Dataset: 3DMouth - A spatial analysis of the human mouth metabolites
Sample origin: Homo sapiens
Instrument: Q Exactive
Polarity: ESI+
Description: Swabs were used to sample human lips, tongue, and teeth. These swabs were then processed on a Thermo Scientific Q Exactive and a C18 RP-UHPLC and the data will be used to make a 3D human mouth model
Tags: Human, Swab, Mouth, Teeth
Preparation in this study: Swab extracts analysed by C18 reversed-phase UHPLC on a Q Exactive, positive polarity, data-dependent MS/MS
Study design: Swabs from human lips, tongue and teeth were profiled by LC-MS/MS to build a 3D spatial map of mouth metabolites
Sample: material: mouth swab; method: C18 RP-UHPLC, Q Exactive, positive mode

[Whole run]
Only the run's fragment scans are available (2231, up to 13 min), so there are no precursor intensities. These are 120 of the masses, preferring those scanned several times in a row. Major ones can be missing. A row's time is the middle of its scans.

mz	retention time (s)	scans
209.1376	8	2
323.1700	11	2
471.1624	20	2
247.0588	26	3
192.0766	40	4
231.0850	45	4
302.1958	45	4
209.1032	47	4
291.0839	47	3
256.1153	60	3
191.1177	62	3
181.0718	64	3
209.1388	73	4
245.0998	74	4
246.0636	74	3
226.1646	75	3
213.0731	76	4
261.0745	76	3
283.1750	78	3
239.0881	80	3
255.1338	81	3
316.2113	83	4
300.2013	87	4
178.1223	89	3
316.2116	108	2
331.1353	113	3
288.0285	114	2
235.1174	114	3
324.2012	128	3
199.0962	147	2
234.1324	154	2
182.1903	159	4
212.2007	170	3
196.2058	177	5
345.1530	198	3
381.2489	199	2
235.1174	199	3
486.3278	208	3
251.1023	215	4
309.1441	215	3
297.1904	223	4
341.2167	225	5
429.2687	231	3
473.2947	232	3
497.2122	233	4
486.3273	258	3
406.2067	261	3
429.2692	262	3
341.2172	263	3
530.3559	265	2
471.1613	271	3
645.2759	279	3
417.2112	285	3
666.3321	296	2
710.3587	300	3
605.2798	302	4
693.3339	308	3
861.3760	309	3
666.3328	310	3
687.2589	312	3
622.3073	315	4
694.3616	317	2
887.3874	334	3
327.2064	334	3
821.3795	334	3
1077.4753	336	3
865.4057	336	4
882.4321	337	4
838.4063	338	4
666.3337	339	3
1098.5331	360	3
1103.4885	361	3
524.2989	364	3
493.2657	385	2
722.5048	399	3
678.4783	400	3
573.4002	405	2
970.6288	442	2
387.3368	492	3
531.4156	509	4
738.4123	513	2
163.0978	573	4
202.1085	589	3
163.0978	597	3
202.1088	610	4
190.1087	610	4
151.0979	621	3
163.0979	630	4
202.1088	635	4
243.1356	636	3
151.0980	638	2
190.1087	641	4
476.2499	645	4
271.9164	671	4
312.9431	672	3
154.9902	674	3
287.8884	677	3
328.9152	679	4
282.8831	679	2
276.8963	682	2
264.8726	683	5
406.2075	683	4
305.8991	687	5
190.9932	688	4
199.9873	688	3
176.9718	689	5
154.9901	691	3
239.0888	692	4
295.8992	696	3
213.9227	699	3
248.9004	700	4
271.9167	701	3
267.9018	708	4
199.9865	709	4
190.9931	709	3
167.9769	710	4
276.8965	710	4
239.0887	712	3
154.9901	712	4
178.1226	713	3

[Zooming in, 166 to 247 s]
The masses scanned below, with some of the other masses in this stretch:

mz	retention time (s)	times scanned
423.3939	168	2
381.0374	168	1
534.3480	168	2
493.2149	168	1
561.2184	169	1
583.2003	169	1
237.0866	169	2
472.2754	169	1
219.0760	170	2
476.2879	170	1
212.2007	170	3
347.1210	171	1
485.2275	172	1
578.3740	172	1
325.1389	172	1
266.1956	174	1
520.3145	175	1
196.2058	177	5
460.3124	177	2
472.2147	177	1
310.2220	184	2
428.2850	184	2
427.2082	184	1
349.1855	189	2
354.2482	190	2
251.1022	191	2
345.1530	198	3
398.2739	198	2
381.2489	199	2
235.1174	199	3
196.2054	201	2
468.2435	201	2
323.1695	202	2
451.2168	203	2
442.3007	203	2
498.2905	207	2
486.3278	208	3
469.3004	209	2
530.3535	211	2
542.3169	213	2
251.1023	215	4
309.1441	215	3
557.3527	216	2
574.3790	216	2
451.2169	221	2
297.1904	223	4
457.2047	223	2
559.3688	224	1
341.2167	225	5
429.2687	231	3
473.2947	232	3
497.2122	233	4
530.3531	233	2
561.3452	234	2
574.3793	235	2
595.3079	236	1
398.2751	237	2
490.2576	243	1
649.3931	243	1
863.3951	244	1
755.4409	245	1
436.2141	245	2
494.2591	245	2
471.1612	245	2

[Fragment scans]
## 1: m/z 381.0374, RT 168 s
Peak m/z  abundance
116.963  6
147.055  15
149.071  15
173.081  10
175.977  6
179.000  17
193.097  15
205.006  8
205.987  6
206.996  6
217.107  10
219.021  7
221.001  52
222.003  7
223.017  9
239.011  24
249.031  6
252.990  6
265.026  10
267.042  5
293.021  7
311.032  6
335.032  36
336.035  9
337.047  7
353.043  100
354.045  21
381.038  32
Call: Likely metal adduct ion. (p = 0.66)

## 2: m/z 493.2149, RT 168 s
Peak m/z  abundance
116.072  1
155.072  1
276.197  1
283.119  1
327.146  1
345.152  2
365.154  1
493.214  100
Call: C22H34N2NaO9+; most likely C22H34N2O9 as [M+Na]+. No structure assigned. This ion alone may not settle the call. (p = 0.88).
Peak formulas, by exact mass: m/z 116.072 C5H10NO2+; m/z 276.197 C17H26NO2+; m/z 283.119 C14H19O6+; m/z 345.152 C14H26NaO8+; m/z 493.214 precursor

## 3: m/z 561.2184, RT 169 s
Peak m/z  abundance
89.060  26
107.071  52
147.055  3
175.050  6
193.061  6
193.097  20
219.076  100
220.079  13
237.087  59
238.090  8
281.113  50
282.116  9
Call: Low-mass fragments fit 107.071 C4H11O3+, 89.060 C4H9O2+. Often a marker: 89.060 (polyethylene glycol unit); isomers are possible.

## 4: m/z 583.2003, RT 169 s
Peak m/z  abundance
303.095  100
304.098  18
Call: Tentative formulas, best first: C22H35N2O16+, score 0.13.

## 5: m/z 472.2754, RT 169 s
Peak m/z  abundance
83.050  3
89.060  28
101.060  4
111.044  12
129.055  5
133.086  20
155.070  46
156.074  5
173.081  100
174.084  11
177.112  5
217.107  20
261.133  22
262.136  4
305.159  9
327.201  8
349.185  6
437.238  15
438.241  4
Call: Tentatively O=C(O)CCCCC(=O)OCCOCCOCCOCCOCCOCCOCCO or a related isomer (C20H38O11, [M+NH4]+). (p = 0.51).
Peak formulas, by exact mass: m/z 89.060 C4H9O2+; m/z 101.060 C5H9O2+; m/z 111.044 C6H7O2+; m/z 129.055 C6H9O3+; m/z 177.112 C8H17O4+; m/z 217.107 C10H17O5+; m/z 327.201 C14H31O8+; m/z 437.238 C20H37O10+ (H2O + NH3 lost)
Chance of each structure for C20H38O11 [M+NH4]+: O=C(O)CCCCC(=O)OCCOCCOCCOCCOCCOCCOCCO 0.42; not listed 0.58

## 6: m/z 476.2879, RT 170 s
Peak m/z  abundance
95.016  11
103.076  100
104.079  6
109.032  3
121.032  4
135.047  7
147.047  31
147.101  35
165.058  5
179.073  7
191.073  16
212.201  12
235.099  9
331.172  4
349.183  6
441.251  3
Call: Best ion formula, uncertain: C20H46NO9S+. (p = 0.69).
Peak formulas, by exact mass: m/z 95.016 C2H7O2S+; m/z 103.076 C5H11O2+; m/z 121.032 C4H9O2S+; m/z 135.047 C5H11O2S+; m/z 147.047 C6H11O2S+; m/z 147.101 C7H15O3+; m/z 191.073 C8H15O3S+; m/z 212.201 C13H26NO+; m/z 235.099 C10H19O4S+

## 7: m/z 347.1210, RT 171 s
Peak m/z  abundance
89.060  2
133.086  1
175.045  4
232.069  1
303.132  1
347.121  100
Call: Neutral losses: CO2 to 303.132. Low-mass fragments fit 89.060 C4H9O2+. Often a marker: 89.060 (polyethylene glycol unit); isomers are possible.

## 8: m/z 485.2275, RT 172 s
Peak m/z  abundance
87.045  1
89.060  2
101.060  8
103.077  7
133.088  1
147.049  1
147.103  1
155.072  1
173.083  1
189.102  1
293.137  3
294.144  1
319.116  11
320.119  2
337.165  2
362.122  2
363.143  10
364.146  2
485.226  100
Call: C25H30N6NaO3+; most likely C25H30N6O3 as [M+Na]+. No structure assigned. This scan alone may not settle the call. (p = 0.73).
Peak formulas, by exact mass: m/z 87.045 C4H7O2+; m/z 101.060 C5H9O2+; m/z 103.077 C5H11O2+; m/z 189.102 C11H13N2O+; m/z 319.116 C16H16N4NaO2+; m/z 362.122 C17H17N5NaO3+; m/z 363.143 C18H20N4NaO3+; m/z 485.226 precursor

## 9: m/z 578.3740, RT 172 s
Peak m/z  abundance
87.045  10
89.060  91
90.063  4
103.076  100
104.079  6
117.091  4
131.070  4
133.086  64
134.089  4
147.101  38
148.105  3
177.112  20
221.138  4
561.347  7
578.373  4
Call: Likely COCCOCCOCCOCCOCCOCCOCCOCCOCCOCCOCCOCCO (C25H52O13, [M+NH4]+). (p = 0.70).
Peak formulas, by exact mass: m/z 87.045 C4H7O2+; m/z 89.060 C4H9O2+; m/z 103.076 C5H11O2+ (*CCOCCOC); m/z 117.091 C6H13O2+; m/z 147.101 C7H15O3+ (*CCOCCOCCOC); m/z 177.112 C8H17O4+; m/z 561.347 C25H53O13+ (NH3 lost); m/z 578.373 precursor
Chance of each structure for C25H52O13 [M+NH4]+: COCCOCCOCCOCCOCCOCCOCCOCCOCCOCCOCCOCCO 0.70; not listed 0.30

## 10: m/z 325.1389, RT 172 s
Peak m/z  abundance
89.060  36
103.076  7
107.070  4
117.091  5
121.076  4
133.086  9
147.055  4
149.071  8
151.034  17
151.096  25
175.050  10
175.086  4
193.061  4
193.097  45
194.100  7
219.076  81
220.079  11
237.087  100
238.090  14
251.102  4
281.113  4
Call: Best ion formula, uncertain: C15H21N2O6+. The call may need more than this one scan. (p = 0.68).
Peak formulas, by exact mass: m/z 89.060 C4H9O2+; m/z 103.076 C5H11O2+; m/z 107.070 C4H11O3+; m/z 117.091 C6H13O2+; m/z 121.076 C7H9N2+; m/z 147.055 C8H7N2O+; m/z 149.071 C8H9N2O+; m/z 151.096 C6H15O4+; m/z 175.050 C9H7N2O2+; m/z 175.086 C10H11N2O+; m/z 193.061 C9H9N2O3+; m/z 193.097 C10H13N2O2+; m/z 219.076 C11H11N2O3+; m/z 237.087 C11H13N2O4+ (C4H8O2 lost); m/z 251.102 C12H15N2O4+ (C3H6O2 lost); m/z 281.113 C13H17N2O5+ (C2H4O lost)
Chance of each structure for C15H20N2O6 [M+H]+: Quinoxalinedione + 2Methyl +, Cc1cc2[nH]c(=O)c(=O)n(CC(O)C(O)C(O)CO)c2cc1C 0.46; Cc1cc2[nH]c(=O)c(=O)[nH]c2c(CC(O)C(O)C(O)CO)c1C 0.03; not listed 0.51

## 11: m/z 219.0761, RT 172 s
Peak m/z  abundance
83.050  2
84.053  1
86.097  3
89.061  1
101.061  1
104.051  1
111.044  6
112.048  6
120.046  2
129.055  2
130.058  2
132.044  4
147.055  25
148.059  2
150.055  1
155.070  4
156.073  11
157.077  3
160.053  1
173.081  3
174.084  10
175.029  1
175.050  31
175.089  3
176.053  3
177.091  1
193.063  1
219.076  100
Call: Best ion formula, uncertain: C11H11N2O3+. (p = 0.81).
Peak formulas, by exact mass: m/z 83.050 C5H7O+; m/z 111.044 C6H7O2+; m/z 132.044 C8H6NO+ (C3H5NO2 lost); m/z 147.055 C8H7N2O+ (C3H4O2 lost); m/z 150.055 C8H8NO2+ (C3H3NO lost); m/z 175.050 C9H7N2O2+ (C2H4O lost); m/z 219.076 precursor

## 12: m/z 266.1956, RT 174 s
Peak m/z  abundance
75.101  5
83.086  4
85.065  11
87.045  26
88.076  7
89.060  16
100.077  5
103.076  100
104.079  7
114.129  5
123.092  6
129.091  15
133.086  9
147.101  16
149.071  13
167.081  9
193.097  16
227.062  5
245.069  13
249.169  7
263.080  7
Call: Best ion formula, uncertain: C12H28NO5+. (p = 0.55).
Peak formulas, by exact mass: m/z 83.086 C6H11+; m/z 85.065 C5H9O+; m/z 87.045 C4H7O2+; m/z 89.060 C4H9O2+; m/z 103.076 C5H11O2+; m/z 129.091 C7H13O2+; m/z 147.101 C7H15O3+; m/z 249.169 C12H25O5+ (NH3 lost)
Chance of each structure for C12H24O5 [M+NH4]+: 3-[2-[2-[2-(2-methoxyethoxy)ethoxy]ethoxy]ethoxy]prop-1-ene, C=CCOCCOCCOCCOCCOC 0.28; not listed 0.72

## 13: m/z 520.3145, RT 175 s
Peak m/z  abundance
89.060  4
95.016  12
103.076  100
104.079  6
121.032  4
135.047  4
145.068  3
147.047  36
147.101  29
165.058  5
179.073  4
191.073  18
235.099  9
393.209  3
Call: Best ion formula, uncertain: C22H50NO10S+. (p = 0.85).
Peak formulas, by exact mass: m/z 89.060 C4H9O2+; m/z 95.016 C2H7O2S+; m/z 103.076 C5H11O2+; m/z 121.032 C4H9O2S+; m/z 135.047 C5H11O2S+; m/z 147.047 C6H11O2S+; m/z 147.101 C7H15O3+; m/z 191.073 C8H15O3S+; m/z 235.099 C10H19O4S+

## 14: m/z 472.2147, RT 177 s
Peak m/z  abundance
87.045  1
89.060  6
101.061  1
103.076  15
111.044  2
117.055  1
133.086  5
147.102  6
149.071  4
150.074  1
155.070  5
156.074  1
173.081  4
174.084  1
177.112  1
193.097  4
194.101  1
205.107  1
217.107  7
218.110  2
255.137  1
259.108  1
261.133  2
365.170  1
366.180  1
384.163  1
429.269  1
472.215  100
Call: The ion is C20H35NNaO10+. This ion alone may not settle the call. (p = 0.94).
Peak formulas, by exact mass: m/z 87.045 C4H7O2+; m/z 89.060 C4H9O2+; m/z 103.076 C5H11O2+; m/z 111.044 C6H7O2+; m/z 117.055 C5H9O3+; m/z 147.102 C7H15O3+; m/z 177.112 C8H17O4+; m/z 205.107 C9H17O5+; m/z 384.163 C16H27NNaO8+ (C4H8O2 lost); m/z 472.215 precursor

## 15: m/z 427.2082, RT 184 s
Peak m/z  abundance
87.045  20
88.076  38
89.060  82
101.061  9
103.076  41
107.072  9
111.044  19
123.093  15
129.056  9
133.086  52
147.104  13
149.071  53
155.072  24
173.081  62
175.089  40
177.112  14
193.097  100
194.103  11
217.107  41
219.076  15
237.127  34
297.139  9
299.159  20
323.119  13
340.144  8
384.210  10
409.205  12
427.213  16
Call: C20H31N2O8+; most likely C20H30N2O8 as [M+H]+. No structure assigned. This scan alone may not settle the call. (p = 0.80).
Peak formulas, by exact mass: m/z 87.045 C4H7O2+; m/z 88.076 C4H10NO+; m/z 89.060 C4H9O2+; m/z 101.061 C5H9O2+; m/z 103.076 C5H11O2+; m/z 111.044 C6H7O2+; m/z 123.093 C7H11N2+; m/z 147.104 C10H13N+•; m/z 149.071 C8H9N2O+; m/z 177.112 C8H17O4+; m/z 193.097 C10H13N2O2+; m/z 194.103 C7H16NO5+; m/z 217.107 C10H17O5+; m/z 219.076 C11H11N2O3+; m/z 237.127 C17H17O+; m/z 299.159 C14H23N2O5+; m/z 427.213 precursor

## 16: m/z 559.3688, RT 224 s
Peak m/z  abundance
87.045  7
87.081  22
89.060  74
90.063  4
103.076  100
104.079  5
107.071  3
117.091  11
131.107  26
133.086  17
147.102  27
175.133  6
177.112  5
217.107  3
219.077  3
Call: Best ion formula, uncertain: C26H55O12+. (p = 0.60).
Peak formulas, by exact mass: m/z 87.045 C4H7O2+; m/z 87.081 C5H11O+; m/z 89.060 C4H9O2+; m/z 103.076 C5H11O2+; m/z 117.091 C6H13O2+; m/z 131.107 C7H15O2+; m/z 147.102 C7H15O3+; m/z 175.133 C9H19O3+; m/z 177.112 C8H17O4+
Chance of each structure for C26H54O12 [M+H]+: COCCOCCOCCOCCOCCOCCOCCOCCOCCOCCOCCOC(C)C 0.24; CCCOCCOCCOCCOCCOCCOCCOCCOCCOCCOCCOCCOC 0.16; not listed 0.60

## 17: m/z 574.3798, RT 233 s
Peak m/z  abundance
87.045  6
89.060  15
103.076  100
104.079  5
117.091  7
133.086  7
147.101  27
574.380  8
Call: [M+NH4]+ of C26H52O12; best candidate, uncertain: C=CCOCCOCCOCCOCCOCCOCCOCCOCCOCCOCCOCCOC. (p = 0.50).
Peak formulas, by exact mass: m/z 87.045 C4H7O2+; m/z 89.060 C4H9O2+; m/z 103.076 C5H11O2+; m/z 117.091 C6H13O2+; m/z 147.101 C7H15O3+; m/z 574.380 precursor
Chance of each structure for C26H52O12 [M+NH4]+: C=CCOCCOCCOCCOCCOCCOCCOCCOCCOCCOCCOCCOC 0.50; COCCOCCOCCOCCOCCOCCOCCOCCOCCOCCOC1CCCCO1 0.06; COCCOCCOCCOCCOCCOCCOCCOCCOCCOCCC(=O)OC(C)(C)C 0.05; not listed 0.39

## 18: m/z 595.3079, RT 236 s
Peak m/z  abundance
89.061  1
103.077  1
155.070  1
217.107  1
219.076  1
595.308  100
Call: Appears at about the same time as scan 17, and together they fit one molecule, C26H52O12, as [M+NH4]+ there and [M+K]+ here. That would make the ion C26H52KO12+.
Peak formulas, by exact mass: m/z 89.061 C4H9O2+; m/z 217.107 C10H17O5+; m/z 595.308 precursor

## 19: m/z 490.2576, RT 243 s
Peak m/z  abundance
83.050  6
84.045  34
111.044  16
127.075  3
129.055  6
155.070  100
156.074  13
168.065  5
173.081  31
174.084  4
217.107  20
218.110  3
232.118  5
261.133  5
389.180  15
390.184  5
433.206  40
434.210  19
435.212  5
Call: Tentative formulas, best first: C30H36NO5+, score 0.51. If C30H36NO5+: assigned ions: 232.118 C10H18NO5+, 217.107 C10H17O5+, 168.065 C8H10NO3+, 129.055 C6H9O3+, 111.044 C6H7O2+, 84.045 C4H6NO+, 83.050 C5H7O+.

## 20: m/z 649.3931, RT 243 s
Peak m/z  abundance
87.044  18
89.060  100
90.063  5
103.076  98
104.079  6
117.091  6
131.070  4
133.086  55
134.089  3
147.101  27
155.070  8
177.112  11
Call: Low-mass fragments fit 89.060 C4H9O2+, 87.044 C4H7O2+. Often a marker: 89.060 (polyethylene glycol unit); isomers are possible. Tentative formulas, best first: C36H57O10+, score 0.15.

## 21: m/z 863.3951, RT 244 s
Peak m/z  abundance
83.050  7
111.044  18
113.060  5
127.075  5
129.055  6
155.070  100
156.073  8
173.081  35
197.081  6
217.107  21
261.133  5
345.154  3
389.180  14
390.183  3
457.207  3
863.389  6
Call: Best ion formula, uncertain: C38H64NaO20+. This ion alone may not settle the call. (p = 0.55).
Peak formulas, by exact mass: m/z 83.050 C5H7O+; m/z 111.044 C6H7O2+; m/z 113.060 C6H9O2+; m/z 127.075 C7H11O2+; m/z 129.055 C6H9O3+; m/z 197.081 C10H13O4+; m/z 863.389 precursor

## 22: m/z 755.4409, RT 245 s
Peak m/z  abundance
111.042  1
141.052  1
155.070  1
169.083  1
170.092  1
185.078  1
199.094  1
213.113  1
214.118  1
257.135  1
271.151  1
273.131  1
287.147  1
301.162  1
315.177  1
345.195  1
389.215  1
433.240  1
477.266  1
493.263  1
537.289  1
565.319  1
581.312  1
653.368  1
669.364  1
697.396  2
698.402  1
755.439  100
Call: C34H68NaO16+; most likely C34H68O16 as [M+Na]+. No structure assigned. (p = 0.71).
Peak formulas, by exact mass: m/z 111.042 C4H8NaO2+; m/z 141.052 C5H10NaO3+; m/z 169.083 C7H14NaO3+; m/z 185.078 C7H14NaO4+; m/z 199.094 C8H16NaO4+; m/z 213.113 C11H17O4+; m/z 257.135 C11H22NaO5+; m/z 271.151 C12H24NaO5+; m/z 273.131 C11H22NaO6+; m/z 287.147 C12H24NaO6+; m/z 301.162 C13H26NaO6+; m/z 433.240 C19H38NaO9+; m/z 477.266 C21H42NaO10+; m/z 493.263 C21H42NaO11+; m/z 537.289 C23H46NaO12+; m/z 565.319 C25H50NaO12+; m/z 581.312 C25H50NaO13+; m/z 669.364 C29H58NaO15+ (C5H10O lost); m/z 697.396 C31H62NaO15+ (C3H6O lost); m/z 755.439 precursor
Chance of each structure for C34H68O16 [M+Na]+: C=CCOCCOCCOCCOCCOCCOCCOCCOCCOCCOCCOCCOCCOCCOCCOCCOC 0.41; C=COCCCOCCOCCOCCOCCOCCOCCOCCOCCOCCOCCOCCOCCOCCOCCOC 0.03; not listed 0.56

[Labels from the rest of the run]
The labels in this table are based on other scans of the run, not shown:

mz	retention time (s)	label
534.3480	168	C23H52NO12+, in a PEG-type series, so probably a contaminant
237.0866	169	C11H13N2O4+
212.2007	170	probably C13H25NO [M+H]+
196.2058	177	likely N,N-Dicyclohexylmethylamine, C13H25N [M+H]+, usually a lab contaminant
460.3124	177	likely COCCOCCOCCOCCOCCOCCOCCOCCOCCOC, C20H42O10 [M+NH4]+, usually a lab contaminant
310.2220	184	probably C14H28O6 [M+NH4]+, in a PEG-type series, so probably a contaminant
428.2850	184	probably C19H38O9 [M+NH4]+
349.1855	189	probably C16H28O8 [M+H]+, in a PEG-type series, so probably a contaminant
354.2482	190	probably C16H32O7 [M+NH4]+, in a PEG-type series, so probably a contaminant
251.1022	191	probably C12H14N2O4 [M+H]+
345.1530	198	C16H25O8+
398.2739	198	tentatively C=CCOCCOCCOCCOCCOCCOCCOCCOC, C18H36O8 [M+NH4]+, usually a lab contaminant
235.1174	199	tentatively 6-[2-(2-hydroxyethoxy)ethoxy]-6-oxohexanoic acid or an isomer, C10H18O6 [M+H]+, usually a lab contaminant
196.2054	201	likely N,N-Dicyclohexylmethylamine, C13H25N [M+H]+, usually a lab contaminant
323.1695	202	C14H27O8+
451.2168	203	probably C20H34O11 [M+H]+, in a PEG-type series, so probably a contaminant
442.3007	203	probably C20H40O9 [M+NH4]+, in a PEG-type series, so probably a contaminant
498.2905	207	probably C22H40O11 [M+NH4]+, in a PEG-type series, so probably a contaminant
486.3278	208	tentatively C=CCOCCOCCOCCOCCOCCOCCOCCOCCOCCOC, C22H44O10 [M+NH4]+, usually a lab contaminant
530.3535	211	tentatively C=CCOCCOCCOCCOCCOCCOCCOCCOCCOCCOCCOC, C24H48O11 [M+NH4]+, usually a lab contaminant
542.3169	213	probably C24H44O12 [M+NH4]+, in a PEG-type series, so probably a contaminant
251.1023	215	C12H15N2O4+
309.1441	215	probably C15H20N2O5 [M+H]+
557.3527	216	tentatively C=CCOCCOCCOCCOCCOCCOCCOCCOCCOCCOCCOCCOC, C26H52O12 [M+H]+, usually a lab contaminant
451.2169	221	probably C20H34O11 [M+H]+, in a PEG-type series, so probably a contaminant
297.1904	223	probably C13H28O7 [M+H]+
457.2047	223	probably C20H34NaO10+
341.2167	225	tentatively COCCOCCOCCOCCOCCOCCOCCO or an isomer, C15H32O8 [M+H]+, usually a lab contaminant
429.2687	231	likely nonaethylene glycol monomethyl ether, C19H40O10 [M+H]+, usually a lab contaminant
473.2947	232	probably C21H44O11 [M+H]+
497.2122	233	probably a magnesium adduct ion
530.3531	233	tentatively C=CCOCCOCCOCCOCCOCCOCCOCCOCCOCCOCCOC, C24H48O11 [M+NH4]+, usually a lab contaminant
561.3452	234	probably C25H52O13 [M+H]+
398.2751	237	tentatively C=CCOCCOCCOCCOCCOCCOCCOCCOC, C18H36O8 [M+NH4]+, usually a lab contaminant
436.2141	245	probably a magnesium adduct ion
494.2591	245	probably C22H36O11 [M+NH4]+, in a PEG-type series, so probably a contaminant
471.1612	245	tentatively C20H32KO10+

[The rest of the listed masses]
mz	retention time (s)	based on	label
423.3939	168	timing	probably [2M+H]+ of the molecule that gives 212.2007 (C13H25NO)
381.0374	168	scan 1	probably a metal adduct ion
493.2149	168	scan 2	probably C22H34N2O9 [M+Na]+
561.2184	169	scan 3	unknown
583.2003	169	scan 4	unknown
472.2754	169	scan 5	tentatively O=C(O)CCCCC(=O)OCCOCCOCCOCCOCCOCCOCCO or an isomer, C20H38O11 [M+NH4]+, usually a lab contaminant
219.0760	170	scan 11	tentatively C11H11N2O3+
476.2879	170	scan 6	tentatively C20H46NO9S+
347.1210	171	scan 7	unknown
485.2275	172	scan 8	probably C25H30N6O3 [M+Na]+
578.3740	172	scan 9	likely COCCOCCOCCOCCOCCOCCOCCOCCOCCOCCOCCOCCO, C25H52O13 [M+NH4]+, usually a lab contaminant
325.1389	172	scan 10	tentatively C15H21N2O6+
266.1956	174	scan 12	tentatively C12H28NO5+, in a PEG-type series, so probably a contaminant
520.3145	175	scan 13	tentatively C22H50NO10S+
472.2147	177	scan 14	probably C20H35NNaO10+
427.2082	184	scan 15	probably C20H30N2O8 [M+H]+
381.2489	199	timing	probably [M+H]+ of the molecule that gives 398.2739 (tentatively C=CCOCCOCCOCCOCCOCCOCCOCCOC), usually a lab contaminant
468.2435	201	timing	probably [M+NH4]+ of the molecule that gives 451.2168 (C20H34O11), in a PEG-type series, so probably a contaminant
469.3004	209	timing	probably [M+H]+ of the molecule that gives 486.3278 (tentatively C=CCOCCOCCOCCOCCOCCOCCOCCOCCOCCOC), usually a lab contaminant
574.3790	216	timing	probably [M+NH4]+ of the molecule that gives 557.3527 (tentatively C=CCOCCOCCOCCOCCOCCOCCOCCOCCOCCOCCOCCOC), usually a lab contaminant
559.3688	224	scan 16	tentatively C26H55O12+
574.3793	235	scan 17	tentatively C=CCOCCOCCOCCOCCOCCOCCOCCOCCOCCOCCOCCOC, C26H52O12 [M+NH4]+, usually a lab contaminant
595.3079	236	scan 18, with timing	probably [M+K]+ of the molecule that gives 574.3793 (tentatively C=CCOCCOCCOCCOCCOCCOCCOCCOCCOCCOCCOCCOC), usually a lab contaminant
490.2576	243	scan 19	unknown
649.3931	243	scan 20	unknown
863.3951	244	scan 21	tentatively C38H64NaO20+
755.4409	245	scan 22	probably C34H68O16 [M+Na]+

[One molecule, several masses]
- At 170 s, 2 masses probably come from one molecule, C13H25NO: 212.2007 [M+H]+ and 423.3939 [2M+H]+.
- At 198 s, 2 masses probably come from one molecule, tentatively C=CCOCCOCCOCCOCCOCCOCCOCCOC (C18H36O8), usually a lab contaminant: 398.2739 [M+NH4]+ and 381.2489 [M+H]+.
- At 203 s, 2 masses probably come from one molecule, C20H34O11, in a PEG-type series, so probably a contaminant: 451.2168 [M+H]+ and 468.2435 [M+NH4]+.
- At 208 s, 2 masses probably come from one molecule, tentatively C=CCOCCOCCOCCOCCOCCOCCOCCOCCOCCOC (C22H44O10), usually a lab contaminant: 486.3278 [M+NH4]+ and 469.3004 [M+H]+.
- At 216 s, 2 masses probably come from one molecule, tentatively C=CCOCCOCCOCCOCCOCCOCCOCCOCCOCCOCCOCCOC (C26H52O12), usually a lab contaminant: 557.3527 [M+H]+ and 574.3790 [M+NH4]+.
- At 235 s, 2 masses probably come from one molecule, tentatively C=CCOCCOCCOCCOCCOCCOCCOCCOCCOCCOCCOCCOC (C26H52O12), usually a lab contaminant: 574.3793 [M+NH4]+ and 595.3079 [M+K]+.